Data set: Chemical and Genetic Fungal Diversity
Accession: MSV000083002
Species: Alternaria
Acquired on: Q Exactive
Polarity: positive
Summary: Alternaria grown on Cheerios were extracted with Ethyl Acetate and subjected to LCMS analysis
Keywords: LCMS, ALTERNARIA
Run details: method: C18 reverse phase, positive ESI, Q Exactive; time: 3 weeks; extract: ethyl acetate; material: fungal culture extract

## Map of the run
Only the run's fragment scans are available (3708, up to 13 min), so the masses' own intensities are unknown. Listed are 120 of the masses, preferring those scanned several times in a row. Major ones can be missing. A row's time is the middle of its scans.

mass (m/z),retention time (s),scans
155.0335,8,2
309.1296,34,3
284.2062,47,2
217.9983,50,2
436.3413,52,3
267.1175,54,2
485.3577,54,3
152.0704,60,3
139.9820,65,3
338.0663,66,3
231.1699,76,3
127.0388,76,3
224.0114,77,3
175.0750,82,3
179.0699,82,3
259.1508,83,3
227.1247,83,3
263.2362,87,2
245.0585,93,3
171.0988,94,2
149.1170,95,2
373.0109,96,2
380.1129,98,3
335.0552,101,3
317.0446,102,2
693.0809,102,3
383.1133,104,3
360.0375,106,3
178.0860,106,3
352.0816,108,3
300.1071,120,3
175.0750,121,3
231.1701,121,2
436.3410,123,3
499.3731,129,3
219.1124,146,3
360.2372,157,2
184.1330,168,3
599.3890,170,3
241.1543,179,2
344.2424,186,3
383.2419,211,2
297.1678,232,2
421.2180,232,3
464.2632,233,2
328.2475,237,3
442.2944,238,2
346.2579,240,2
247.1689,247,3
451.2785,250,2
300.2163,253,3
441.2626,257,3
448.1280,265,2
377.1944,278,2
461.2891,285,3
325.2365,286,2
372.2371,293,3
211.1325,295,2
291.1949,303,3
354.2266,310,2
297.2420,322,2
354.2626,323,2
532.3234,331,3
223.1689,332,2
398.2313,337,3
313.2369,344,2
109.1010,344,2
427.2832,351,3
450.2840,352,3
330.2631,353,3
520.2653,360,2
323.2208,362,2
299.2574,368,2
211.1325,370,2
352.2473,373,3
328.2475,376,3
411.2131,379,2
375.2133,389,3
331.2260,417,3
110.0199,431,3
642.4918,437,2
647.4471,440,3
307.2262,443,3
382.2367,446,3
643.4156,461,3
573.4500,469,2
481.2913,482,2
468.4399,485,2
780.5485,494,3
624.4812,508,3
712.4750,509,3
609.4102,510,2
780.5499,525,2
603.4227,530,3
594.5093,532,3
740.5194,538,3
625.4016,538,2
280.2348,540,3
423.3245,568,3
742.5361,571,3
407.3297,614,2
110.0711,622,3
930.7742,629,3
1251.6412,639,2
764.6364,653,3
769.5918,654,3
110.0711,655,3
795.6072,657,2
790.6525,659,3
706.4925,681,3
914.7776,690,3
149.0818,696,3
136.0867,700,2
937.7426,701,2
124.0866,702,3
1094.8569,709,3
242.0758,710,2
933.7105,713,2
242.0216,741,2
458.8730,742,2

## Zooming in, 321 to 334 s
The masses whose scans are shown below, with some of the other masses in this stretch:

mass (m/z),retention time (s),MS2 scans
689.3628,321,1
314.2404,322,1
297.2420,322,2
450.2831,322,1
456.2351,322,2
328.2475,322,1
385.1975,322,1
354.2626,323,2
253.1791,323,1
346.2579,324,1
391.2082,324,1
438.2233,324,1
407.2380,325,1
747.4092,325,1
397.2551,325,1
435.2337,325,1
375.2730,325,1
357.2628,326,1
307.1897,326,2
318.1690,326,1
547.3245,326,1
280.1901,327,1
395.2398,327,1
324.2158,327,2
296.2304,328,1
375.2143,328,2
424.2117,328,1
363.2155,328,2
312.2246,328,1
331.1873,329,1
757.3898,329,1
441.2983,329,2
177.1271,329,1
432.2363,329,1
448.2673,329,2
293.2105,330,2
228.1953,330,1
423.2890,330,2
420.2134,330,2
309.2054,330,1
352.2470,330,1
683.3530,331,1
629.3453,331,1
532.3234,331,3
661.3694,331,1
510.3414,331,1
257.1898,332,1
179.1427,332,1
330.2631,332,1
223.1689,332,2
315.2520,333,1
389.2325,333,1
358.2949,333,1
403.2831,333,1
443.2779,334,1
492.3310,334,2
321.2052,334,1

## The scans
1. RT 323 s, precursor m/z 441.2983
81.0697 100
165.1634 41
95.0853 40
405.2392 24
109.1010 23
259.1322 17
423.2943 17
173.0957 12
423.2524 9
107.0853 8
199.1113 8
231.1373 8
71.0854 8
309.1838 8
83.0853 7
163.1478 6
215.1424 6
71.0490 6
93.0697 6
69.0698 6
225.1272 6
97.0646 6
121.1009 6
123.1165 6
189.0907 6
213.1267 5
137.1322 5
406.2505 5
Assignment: Ion formula C28H41O4+; adduct and structure open.
Annotated peaks:
- m/z 309.1838 C21H25O2+
- m/z 259.1322 C16H19O3+
- m/z 231.1373 C15H19O2+
- m/z 225.1272 C16H17O+
- m/z 215.1424 C15H19O+
- m/z 213.1267 C15H17O+
- m/z 199.1113 C14H15O+
- m/z 189.0907 C12H13O2+
- m/z 173.0957 C12H13O+
- m/z 165.1634 C12H21+
- m/z 163.1478 C12H19+
- m/z 137.1322 C10H17+
- m/z 123.1165 C9H15+
- m/z 109.1010 C8H13+
- m/z 107.0853 C8H11+
- m/z 97.0646 C6H9O+
- m/z 95.0853 C7H11+
- m/z 93.0697 C7H9+
- m/z 83.0853 C6H11+
- m/z 81.0697 C6H9+
- m/z 71.0854 C5H11+
- m/z 71.0490 C4H7O+
- m/z 69.0698 C5H9+

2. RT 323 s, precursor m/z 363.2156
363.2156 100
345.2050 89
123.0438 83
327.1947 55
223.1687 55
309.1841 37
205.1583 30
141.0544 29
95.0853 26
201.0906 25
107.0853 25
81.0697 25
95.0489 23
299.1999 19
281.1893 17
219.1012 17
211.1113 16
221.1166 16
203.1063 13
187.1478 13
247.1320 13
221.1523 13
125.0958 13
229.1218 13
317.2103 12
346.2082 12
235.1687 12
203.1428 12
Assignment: C21H31O5+; most likely C21H30O5 as [M+H]+. No structure assigned.
Possible structures for C21H30O5 [M+H]+ (probability):
- Tricycloalternarene K, CC(CCCC(C)C1=CCC2(C)OC3=C(CC12)C(=O)CCC3O)C(=O)O, p=0.08
- CC(CCCC(C)C1=CCC2(C)OC3=C(CC12)C(=O)C(O)CC3)C(=O)O, p=0.04
- CC(C=O)=CCCC(C)C1=CCC(C)(O)C1CC1=C(O)CCC(O)C1=O, p=0.03
- not listed, p=0.85
Annotated peaks:
- m/z 363.2156 precursor
- m/z 345.2050 C21H29O4+ loss of H2O
- m/z 327.1947 C21H27O3+ loss of 2 H2O
- m/z 317.2103 C20H29O3+ loss of CH2O2
- m/z 309.1841 C21H25O2+ loss of 3 H2O
- m/z 299.1999 C20H27O2+ loss of CH2O2 + H2O
- m/z 281.1893 C20H25O+
- m/z 247.1320 C15H19O3+
- m/z 235.1687 C15H23O2+
- m/z 229.1218 C15H17O2+
- m/z 223.1687 C14H23O2+
- m/z 221.1523 C14H21O2+
- m/z 221.1166 C13H17O3+
- m/z 219.1012 C13H15O3+
- m/z 205.1583 C14H21O+
- m/z 203.1428 C14H19O+
- m/z 203.1063 C13H15O2+
- m/z 201.0906 C13H13O2+
- m/z 187.1478 C14H19+
- m/z 141.0544 C7H9O3+
- m/z 125.0958 C8H13O+
- m/z 123.0438 C7H7O2+
- m/z 107.0853 C8H11+
- m/z 95.0853 C7H11+
- m/z 95.0489 C6H7O+
- m/z 81.0697 C6H9+

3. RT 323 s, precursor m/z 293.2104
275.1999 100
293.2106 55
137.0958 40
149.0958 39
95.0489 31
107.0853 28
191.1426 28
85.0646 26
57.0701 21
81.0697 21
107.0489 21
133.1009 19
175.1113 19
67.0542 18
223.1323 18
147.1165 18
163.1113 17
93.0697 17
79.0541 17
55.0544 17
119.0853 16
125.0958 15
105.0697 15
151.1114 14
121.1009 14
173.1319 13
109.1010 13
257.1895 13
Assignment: Ion formula C18H29O3+; adduct and structure open. Class: Fatty Acyls.
Annotated peaks:
- m/z 293.2106 precursor
- m/z 275.1999 C18H27O2+ loss of H2O
- m/z 257.1895 C18H25O+ loss of 2 H2O
- m/z 223.1323 C13H19O3+ loss of C5H10
- m/z 191.1426 C13H19O+
- m/z 175.1113 C12H15O+
- m/z 173.1319 C13H17+
- m/z 163.1113 C11H15O+
- m/z 151.1114 C10H15O+
- m/z 149.0958 C10H13O+
- m/z 147.1165 C11H15+
- m/z 137.0958 C9H13O+
- m/z 125.0958 C8H13O+
- m/z 119.0853 C9H11+
- m/z 109.1010 C8H13+
- m/z 107.0853 C8H11+
- m/z 107.0489 C7H7O+
- m/z 105.0697 C8H9+
- m/z 95.0489 C6H7O+
- m/z 93.0697 C7H9+
- m/z 85.0646 C5H9O+
- m/z 81.0697 C6H9+
- m/z 79.0541 C6H7+
- m/z 67.0542 C5H7+
- m/z 57.0701 C4H9+
- m/z 55.0544 C4H7+

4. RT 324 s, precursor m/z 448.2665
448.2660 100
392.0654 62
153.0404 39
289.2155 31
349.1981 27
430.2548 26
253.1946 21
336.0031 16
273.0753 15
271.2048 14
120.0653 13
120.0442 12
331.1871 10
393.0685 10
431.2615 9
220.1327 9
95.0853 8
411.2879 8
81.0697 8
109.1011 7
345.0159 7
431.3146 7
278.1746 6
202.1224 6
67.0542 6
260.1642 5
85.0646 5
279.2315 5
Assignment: Best ion formula, uncertain: C25H38NO6+. A better scan would help confirm this.

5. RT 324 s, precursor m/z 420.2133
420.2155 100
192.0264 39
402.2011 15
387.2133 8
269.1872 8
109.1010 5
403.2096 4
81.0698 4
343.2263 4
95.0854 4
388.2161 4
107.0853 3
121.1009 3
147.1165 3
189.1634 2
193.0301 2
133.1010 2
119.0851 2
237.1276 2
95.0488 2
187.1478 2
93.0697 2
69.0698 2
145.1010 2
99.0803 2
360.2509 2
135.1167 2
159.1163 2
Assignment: C24H31NNaO4+; most likely C24H31NO4 as [M+Na]+. No structure assigned.
Annotated peaks:
- m/z 420.2155 precursor
- m/z 343.2263 C22H31O3+ loss of C2NNaO
- m/z 269.1872 C17H26NaO+
- m/z 237.1276 C17H17O+
- m/z 192.0264 C7H7NNaO4+
- m/z 189.1634 C14H21+
- m/z 187.1478 C14H19+
- m/z 159.1163 C12H15+
- m/z 147.1165 C11H15+
- m/z 145.1010 C11H13+
- m/z 135.1167 C10H15+
- m/z 119.0851 C9H11+
- m/z 109.1010 C8H13+
- m/z 107.0853 C8H11+
- m/z 99.0803 C6H11O+
- m/z 95.0854 C7H11+
- m/z 95.0488 C6H7O+
- m/z 93.0697 C7H9+
- m/z 81.0698 C6H9+
- m/z 69.0698 C5H9+

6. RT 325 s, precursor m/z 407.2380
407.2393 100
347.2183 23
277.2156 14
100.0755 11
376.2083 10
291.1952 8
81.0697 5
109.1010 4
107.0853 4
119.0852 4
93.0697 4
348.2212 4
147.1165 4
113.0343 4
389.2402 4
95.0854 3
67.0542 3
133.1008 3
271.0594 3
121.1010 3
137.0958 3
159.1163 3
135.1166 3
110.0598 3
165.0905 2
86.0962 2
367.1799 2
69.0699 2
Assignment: Low-mass fragments fit 159.1163 C12H15+, 147.1165 C11H15+, 137.0958 C9H13O+, 135.1166 C10H15+, 119.0852 C9H11+, 113.0343 C4H5N2O2+, 110.0598 C6H8NO+, 109.1010 C8H13+, 107.0853 C8H11+, 100.0755 C5H10NO+, 95.0854 C7H11+, 93.0697 C7H9+, 86.0962 C5H12N+, 81.0697 C6H9+, 69.0699 C5H9+, 67.0542 C5H7+.

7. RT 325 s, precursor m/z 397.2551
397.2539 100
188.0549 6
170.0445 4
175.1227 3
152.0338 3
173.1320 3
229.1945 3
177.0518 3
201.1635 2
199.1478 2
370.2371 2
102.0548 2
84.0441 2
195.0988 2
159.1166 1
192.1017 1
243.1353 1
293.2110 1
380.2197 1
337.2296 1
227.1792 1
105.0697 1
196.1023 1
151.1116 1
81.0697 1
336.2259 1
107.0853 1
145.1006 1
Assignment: Ion formula C20H38NaO6+; adduct and structure open. Another ion of the same compound would help confirm this.

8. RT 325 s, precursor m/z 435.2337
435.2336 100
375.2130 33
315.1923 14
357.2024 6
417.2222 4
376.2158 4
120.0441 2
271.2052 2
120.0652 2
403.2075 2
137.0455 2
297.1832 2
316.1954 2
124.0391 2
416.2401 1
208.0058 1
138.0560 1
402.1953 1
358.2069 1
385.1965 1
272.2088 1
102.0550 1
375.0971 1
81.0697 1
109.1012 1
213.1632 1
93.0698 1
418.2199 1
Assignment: Mass differences fit H2O to 417.2222, C2H4O2 to 375.2130. Low-mass fragments fit 137.0455 C5H5N4O+, 120.0652 C4H10NO3+. Tentative formulas, best first: C20H39N2O4S2+, score 0.11; C20H31N6O5+, score 0.09. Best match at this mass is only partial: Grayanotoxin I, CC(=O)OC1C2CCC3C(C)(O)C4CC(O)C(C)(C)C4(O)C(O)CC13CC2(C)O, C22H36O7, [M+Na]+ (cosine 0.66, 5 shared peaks).

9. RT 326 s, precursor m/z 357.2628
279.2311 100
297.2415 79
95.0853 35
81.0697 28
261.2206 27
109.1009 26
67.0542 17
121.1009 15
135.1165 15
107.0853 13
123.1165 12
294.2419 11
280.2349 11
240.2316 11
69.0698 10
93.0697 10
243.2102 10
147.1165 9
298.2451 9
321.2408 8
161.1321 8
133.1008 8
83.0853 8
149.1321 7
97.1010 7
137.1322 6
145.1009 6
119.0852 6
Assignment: Ion formula C20H37O5+; adduct and structure open.
Annotated peaks:
- m/z 321.2408 C20H33O3+ loss of 2 H2O
- m/z 297.2415 C18H33O3+ loss of C2H4O2
- m/z 279.2311 C18H31O2+ loss of C2H6O3
- m/z 261.2206 C18H29O+
- m/z 243.2102 C18H27+
- m/z 161.1321 C12H17+
- m/z 149.1321 C11H17+
- m/z 147.1165 C11H15+
- m/z 145.1009 C11H13+
- m/z 137.1322 C10H17+
- m/z 135.1165 C10H15+
- m/z 123.1165 C9H15+
- m/z 119.0852 C9H11+
- m/z 109.1009 C8H13+
- m/z 107.0853 C8H11+
- m/z 97.1010 C7H13+
- m/z 95.0853 C7H11+
- m/z 93.0697 C7H9+
- m/z 83.0853 C6H11+
- m/z 81.0697 C6H9+
- m/z 69.0698 C5H9+
- m/z 67.0542 C5H7+

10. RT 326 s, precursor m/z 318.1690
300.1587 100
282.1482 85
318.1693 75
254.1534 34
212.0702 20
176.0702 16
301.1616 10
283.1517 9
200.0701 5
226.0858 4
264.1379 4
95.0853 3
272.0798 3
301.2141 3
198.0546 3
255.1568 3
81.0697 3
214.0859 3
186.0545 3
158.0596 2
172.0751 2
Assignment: Ion formula C18H24NO4+; adduct and structure open.
Annotated peaks:
- m/z 318.1693 precursor
- m/z 300.1587 C18H22NO3+ loss of H2O
- m/z 282.1482 C18H20NO2+ loss of 2 H2O
- m/z 254.1534 C17H20NO+ loss of CH2O2 + H2O
- m/z 200.0701 C12H10NO2+
- m/z 176.0702 C10H10NO2+

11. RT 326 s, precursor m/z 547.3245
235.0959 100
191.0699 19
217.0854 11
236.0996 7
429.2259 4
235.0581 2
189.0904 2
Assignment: Best ion formula, uncertain: C31H47O8+. A better scan would help confirm this.
Annotated peaks:
- m/z 235.0959 C13H15O4+
- m/z 217.0854 C13H13O3+
- m/z 191.0699 C11H11O3+

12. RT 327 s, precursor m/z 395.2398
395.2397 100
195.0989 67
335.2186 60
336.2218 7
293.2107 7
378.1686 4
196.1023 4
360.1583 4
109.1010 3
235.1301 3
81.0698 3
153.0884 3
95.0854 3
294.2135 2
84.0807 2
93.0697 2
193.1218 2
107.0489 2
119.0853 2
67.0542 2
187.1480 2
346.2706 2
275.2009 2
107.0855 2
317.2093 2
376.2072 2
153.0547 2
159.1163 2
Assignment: C20H36NaO6+; most likely C20H36O6 as [M+Na]+. No structure assigned.
Annotated peaks:
- m/z 395.2397 precursor
- m/z 335.2186 C18H32NaO4+ loss of C2H4O2
- m/z 293.2107 C18H29O3+
- m/z 235.1301 C12H20NaO3+
- m/z 195.0989 C9H16NaO3+
- m/z 153.0884 C7H14NaO2+
- m/z 109.1010 C8H13+
- m/z 81.0698 C6H9+

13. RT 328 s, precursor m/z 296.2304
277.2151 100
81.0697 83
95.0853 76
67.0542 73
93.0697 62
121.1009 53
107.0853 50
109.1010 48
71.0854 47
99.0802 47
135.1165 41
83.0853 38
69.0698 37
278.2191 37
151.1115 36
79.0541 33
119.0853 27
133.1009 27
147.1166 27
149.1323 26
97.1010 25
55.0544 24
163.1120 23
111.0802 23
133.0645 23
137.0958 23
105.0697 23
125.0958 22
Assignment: Low-mass fragments fit 99.0802 C6H11O+, 97.1010 C7H13+, 95.0853 C7H11+, 93.0697 C7H9+, 83.0853 C6H11+, 81.0697 C6H9+, 79.0541 C6H7+, 71.0854 C5H11+, 69.0698 C5H9+, 67.0542 C5H7+, 55.0544 C4H7+.

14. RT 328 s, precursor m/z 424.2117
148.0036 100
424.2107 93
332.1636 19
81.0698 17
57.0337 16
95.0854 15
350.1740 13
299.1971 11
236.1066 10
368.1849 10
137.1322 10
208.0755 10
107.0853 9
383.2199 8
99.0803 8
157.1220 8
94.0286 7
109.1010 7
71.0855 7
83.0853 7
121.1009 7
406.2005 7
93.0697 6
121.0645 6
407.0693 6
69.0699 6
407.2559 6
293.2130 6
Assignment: Best ion formula, uncertain: C20H35NNaO5S+.
Annotated peaks:
- m/z 424.2107 precursor
- m/z 406.2005 C20H33NNaO4S+ loss of H2O
- m/z 368.1849 C17H31NNaO4S+ loss of C3H4O
- m/z 299.1971 C18H28NaO2+
- m/z 293.2130 C15H33O3S+
- m/z 236.1066 C11H19NNaOS+
- m/z 157.1220 C9H17O2+
- m/z 137.1322 C10H17+
- m/z 121.0645 C8H9O+
- m/z 109.1010 C8H13+
- m/z 107.0853 C8H11+
- m/z 99.0803 C6H11O+
- m/z 95.0854 C7H11+
- m/z 94.0286 C5H4NO+
- m/z 93.0697 C7H9+
- m/z 83.0853 C6H11+
- m/z 81.0698 C6H9+
- m/z 71.0855 C5H11+
- m/z 69.0699 C5H9+
- m/z 57.0337 C3H5O+

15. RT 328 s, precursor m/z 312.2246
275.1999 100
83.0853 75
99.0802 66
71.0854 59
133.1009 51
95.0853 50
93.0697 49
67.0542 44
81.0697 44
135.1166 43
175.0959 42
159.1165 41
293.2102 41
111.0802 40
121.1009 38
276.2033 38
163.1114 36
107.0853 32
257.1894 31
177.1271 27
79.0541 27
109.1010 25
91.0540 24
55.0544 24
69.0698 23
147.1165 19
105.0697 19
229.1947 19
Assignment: Ion formula C18H31O4+; adduct and structure open. What was isolated is the M+1 isotope of that ion.

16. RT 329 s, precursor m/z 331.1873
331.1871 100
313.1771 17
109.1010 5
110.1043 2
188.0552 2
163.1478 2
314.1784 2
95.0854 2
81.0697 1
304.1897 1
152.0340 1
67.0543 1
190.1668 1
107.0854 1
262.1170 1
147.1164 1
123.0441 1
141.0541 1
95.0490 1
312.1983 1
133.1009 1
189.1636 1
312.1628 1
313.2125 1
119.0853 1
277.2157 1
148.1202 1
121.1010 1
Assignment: C18H28NaO4+; most likely C18H28O4 as [M+Na]+. No structure assigned.
Annotated peaks:
- m/z 331.1871 precursor
- m/z 313.1771 C18H26NaO3+ loss of H2O
- m/z 189.1636 C14H21+
- m/z 163.1478 C12H19+
- m/z 147.1164 C11H15+
- m/z 141.0541 C7H9O3+
- m/z 123.0441 C7H7O2+
- m/z 119.0853 C9H11+
- m/z 109.1010 C8H13+
- m/z 107.0854 C8H11+
- m/z 95.0854 C7H11+
- m/z 95.0490 C6H7O+
- m/z 81.0697 C6H9+
- m/z 67.0543 C5H7+

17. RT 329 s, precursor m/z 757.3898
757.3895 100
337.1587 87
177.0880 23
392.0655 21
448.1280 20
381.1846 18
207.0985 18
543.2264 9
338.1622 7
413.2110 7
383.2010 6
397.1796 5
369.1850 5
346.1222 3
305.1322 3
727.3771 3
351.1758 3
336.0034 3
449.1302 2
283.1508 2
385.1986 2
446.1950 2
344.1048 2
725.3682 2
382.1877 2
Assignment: Tentative formulas, best first: C35H62N2NaO12S+, score 0.14.

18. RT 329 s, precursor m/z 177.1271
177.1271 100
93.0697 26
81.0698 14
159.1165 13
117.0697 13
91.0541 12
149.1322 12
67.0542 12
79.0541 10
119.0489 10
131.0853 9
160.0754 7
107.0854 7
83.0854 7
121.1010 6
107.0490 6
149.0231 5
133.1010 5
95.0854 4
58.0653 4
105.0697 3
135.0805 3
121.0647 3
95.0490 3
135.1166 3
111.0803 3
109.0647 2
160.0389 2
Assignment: Ion formula C12H17O+; adduct and structure open.
Annotated peaks:
- m/z 177.1271 precursor
- m/z 159.1165 C12H15+ loss of H2O
- m/z 149.1322 C11H17+ loss of CO
- m/z 135.1166 C10H15+ loss of C2H2O
- m/z 135.0805 C9H11O+ loss of C3H6
- m/z 131.0853 C10H11+ loss of C2H6O
- m/z 121.0647 C8H9O+ loss of C4H8
- m/z 119.0489 C8H7O+ loss of C4H10
- m/z 117.0697 C9H9+ loss of C3H8O
- m/z 111.0803 C7H11O+ loss of C5H6
- m/z 109.0647 C7H9O+ loss of C5H8
- m/z 107.0854 C8H11+ loss of C4H6O
- m/z 107.0490 C7H7O+ loss of C5H10
- m/z 105.0697 C8H9+ loss of C4H8O
- m/z 95.0854 C7H11+ loss of C5H6O
- m/z 95.0490 C6H7O+ loss of C6H10
- m/z 93.0697 C7H9+ loss of C5H8O
- m/z 91.0541 C7H7+ loss of C5H10O
- m/z 83.0854 C6H11+ loss of C6H6O
- m/z 81.0698 C6H9+ loss of C6H8O
- m/z 79.0541 C6H7+ loss of C6H10O
- m/z 67.0542 C5H7+

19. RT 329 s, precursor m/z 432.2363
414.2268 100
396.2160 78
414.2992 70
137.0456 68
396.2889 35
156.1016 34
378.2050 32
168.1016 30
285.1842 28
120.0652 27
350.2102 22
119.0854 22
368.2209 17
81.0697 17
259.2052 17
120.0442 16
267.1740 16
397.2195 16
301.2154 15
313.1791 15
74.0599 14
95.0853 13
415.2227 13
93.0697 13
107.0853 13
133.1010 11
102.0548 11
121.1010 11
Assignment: Mass differences fit H2O to 414.2268, 2 H2O to 396.2160, 3 H2O to 378.2050, CH2O2 + H2O to 368.2209. Low-mass fragments fit 156.1016 C8H14NO2+, 137.0456 C5H5N4O+, 120.0652 C4H10NO3+, 119.0854 C9H11+, 107.0853 C8H11+, 102.0548 C4H8NO2+, 95.0853 C7H11+, 93.0697 C7H9+, 81.0697 C6H9+, 74.0599 C3H8NO+.

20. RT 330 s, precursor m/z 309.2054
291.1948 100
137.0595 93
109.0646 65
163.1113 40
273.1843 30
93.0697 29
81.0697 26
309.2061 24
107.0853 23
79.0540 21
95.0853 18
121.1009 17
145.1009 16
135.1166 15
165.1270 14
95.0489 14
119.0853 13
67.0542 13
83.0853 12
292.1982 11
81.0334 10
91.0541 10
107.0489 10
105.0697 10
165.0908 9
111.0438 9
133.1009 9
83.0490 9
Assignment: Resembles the [M+H-2H2O]+ spectrum of FA 18:2;O3 (m/z 293.2111); the precursor differs by +O. (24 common, 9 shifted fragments) Ion formula C18H29O4+. The scaffold is a hypothesis.
Annotated peaks:
- m/z 309.2061 precursor
- m/z 291.1948 C18H27O3+ loss of H2O
- m/z 273.1843 C18H25O2+ loss of 2 H2O
- m/z 165.1270 C11H17O+
- m/z 165.0908 C10H13O2+
- m/z 163.1113 C11H15O+
- m/z 145.1009 C11H13+
- m/z 137.0595 C8H9O2+
- m/z 135.1166 C10H15+
- m/z 119.0853 C9H11+
- m/z 111.0438 C6H7O2+
- m/z 109.0646 C7H9O+
- m/z 107.0853 C8H11+
- m/z 107.0489 C7H7O+
- m/z 105.0697 C8H9+
- m/z 95.0853 C7H11+
- m/z 95.0489 C6H7O+
- m/z 93.0697 C7H9+
- m/z 91.0541 C7H7+
- m/z 83.0853 C6H11+
- m/z 83.0490 C5H7O+
- m/z 81.0697 C6H9+
- m/z 79.0540 C6H7+
- m/z 67.0542 C5H7+

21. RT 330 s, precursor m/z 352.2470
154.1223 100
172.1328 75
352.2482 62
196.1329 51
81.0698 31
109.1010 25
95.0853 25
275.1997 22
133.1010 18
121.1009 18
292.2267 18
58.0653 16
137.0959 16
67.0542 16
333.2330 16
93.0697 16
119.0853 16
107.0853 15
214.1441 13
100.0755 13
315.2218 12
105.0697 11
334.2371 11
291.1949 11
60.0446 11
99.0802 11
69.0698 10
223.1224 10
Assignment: Ion formula C20H34NO4+; adduct and structure open. A better scan would help confirm this.
Annotated peaks:
- m/z 352.2482 precursor
- m/z 334.2371 C20H32NO3+ loss of H2O
- m/z 292.2267 C18H30NO2+ loss of C2H4O2
- m/z 291.1949 C18H27O3+ loss of C2H7NO
- m/z 275.1997 C18H27O2+ loss of C2H7NO2
- m/z 214.1441 C11H20NO3+
- m/z 196.1329 C11H18NO2+
- m/z 172.1328 C9H18NO2+
- m/z 154.1223 C9H16NO+
- m/z 137.0959 C9H13O+
- m/z 119.0853 C9H11+
- m/z 109.1010 C8H13+
- m/z 107.0853 C8H11+
- m/z 105.0697 C8H9+
- m/z 100.0755 C5H10NO+
- m/z 99.0802 C6H11O+
- m/z 95.0853 C7H11+
- m/z 93.0697 C7H9+
- m/z 81.0698 C6H9+
- m/z 69.0698 C5H9+
- m/z 67.0542 C5H7+
- m/z 60.0446 C2H6NO+
- m/z 58.0653 C3H8N+

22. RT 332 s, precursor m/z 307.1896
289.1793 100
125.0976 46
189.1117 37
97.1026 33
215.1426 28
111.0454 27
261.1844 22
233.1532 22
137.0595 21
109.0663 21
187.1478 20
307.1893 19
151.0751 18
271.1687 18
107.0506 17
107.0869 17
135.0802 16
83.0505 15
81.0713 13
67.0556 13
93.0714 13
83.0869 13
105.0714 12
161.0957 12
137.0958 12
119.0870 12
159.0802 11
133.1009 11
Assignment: Tentatively the lipid FA 18:5;O2 (C18H26O4, [M+H]+).
Annotated peaks:
- m/z 307.1893 precursor
- m/z 289.1793 C18H25O3+ loss of H2O
- m/z 271.1687 C18H23O2+ loss of 2 H2O
- m/z 261.1844 C17H25O2+ loss of CH2O2
- m/z 233.1532 C15H21O2+ loss of C3H6O2
- m/z 215.1426 C15H19O+ loss of C3H8O3
- m/z 189.1117 C9H17O4+
- m/z 187.1478 C14H19+
- m/z 161.0957 C11H13O+
- m/z 159.0802 C11H11O+
- m/z 151.0751 C9H11O2+
- m/z 137.0958 C9H13O+
- m/z 137.0595 C8H9O2+
- m/z 135.0802 C9H11O+

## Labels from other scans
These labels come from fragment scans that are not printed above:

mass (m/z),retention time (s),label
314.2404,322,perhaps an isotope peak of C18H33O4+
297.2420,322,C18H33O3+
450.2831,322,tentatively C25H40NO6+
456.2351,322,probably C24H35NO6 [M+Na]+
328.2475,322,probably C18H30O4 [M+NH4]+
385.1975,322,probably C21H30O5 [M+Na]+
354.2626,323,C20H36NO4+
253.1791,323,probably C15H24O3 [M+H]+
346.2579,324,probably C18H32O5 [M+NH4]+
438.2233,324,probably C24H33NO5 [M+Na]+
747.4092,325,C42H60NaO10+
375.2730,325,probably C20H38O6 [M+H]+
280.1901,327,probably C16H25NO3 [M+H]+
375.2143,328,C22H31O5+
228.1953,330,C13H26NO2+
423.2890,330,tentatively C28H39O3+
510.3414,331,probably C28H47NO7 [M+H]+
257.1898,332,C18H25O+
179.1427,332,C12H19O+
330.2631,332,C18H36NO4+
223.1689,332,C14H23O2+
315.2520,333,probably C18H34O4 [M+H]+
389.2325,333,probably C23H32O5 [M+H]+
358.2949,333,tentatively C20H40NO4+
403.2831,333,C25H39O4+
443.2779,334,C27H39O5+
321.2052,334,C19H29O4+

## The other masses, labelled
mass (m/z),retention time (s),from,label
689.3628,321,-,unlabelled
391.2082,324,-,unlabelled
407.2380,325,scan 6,unlabelled
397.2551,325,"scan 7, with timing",probably [M+Na]+ of the molecule that gives 375.2730 (C20H38O6)
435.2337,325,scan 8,unlabelled
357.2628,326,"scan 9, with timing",probably [M+H-H2O]+ of the molecule that gives 375.2730 (C20H38O6)
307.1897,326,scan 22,"tentatively FA 18:5;O2, C18H26O4 [M+H]+"
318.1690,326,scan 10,C18H24NO4+
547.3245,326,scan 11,tentatively C31H47O8+
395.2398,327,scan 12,probably C20H36O6 [M+Na]+
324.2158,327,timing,probably [M+NH4]+ of the molecule that gives 307.1897 (tentatively FA 18:5;O2)
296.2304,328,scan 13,unlabelled
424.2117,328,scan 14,tentatively C20H35NNaO5S+
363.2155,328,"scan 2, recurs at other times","probably C21H30O5 [M+H]+ (perhaps background, or a peak's tail)"
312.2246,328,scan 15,perhaps an isotope peak of C18H31O4+
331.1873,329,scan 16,probably C18H28O4 [M+Na]+
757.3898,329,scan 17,unlabelled
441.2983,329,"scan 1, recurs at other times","C28H41O4+ (perhaps background, or a peak's tail)"
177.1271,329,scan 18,C12H17O+
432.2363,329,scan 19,unlabelled
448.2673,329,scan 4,tentatively C25H38NO6+
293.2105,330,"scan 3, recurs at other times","C18H29O3+ (perhaps background, or a peak's tail)"
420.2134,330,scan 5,probably C24H31NO4 [M+Na]+
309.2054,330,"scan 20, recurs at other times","C18H29O4+ (perhaps background, or a peak's tail)"
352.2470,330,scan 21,probably C20H34NO4+
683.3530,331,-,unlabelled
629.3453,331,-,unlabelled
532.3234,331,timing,probably [M+Na]+ of the molecule that gives 510.3414 (C28H47NO7)
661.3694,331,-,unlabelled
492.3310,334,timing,probably [M+H-H2O]+ of the molecule that gives 510.3414 (C28H47NO7)

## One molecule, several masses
- At 325 s, 3 masses probably come from one molecule, C20H38O6: 375.2730 [M+H]+, 397.2551 [M+Na]+ and 357.2628 [M+H-H2O]+.
- At 326 s, 2 masses probably come from one molecule, tentatively FA 18:5;O2 (C18H26O4): 307.1897 [M+H]+ and 324.2158 [M+NH4]+.
- At 331 s, 3 masses probably come from one molecule, C28H47NO7: 510.3414 [M+H]+, 532.3234 [M+Na]+ and 492.3310 [M+H-H2O]+.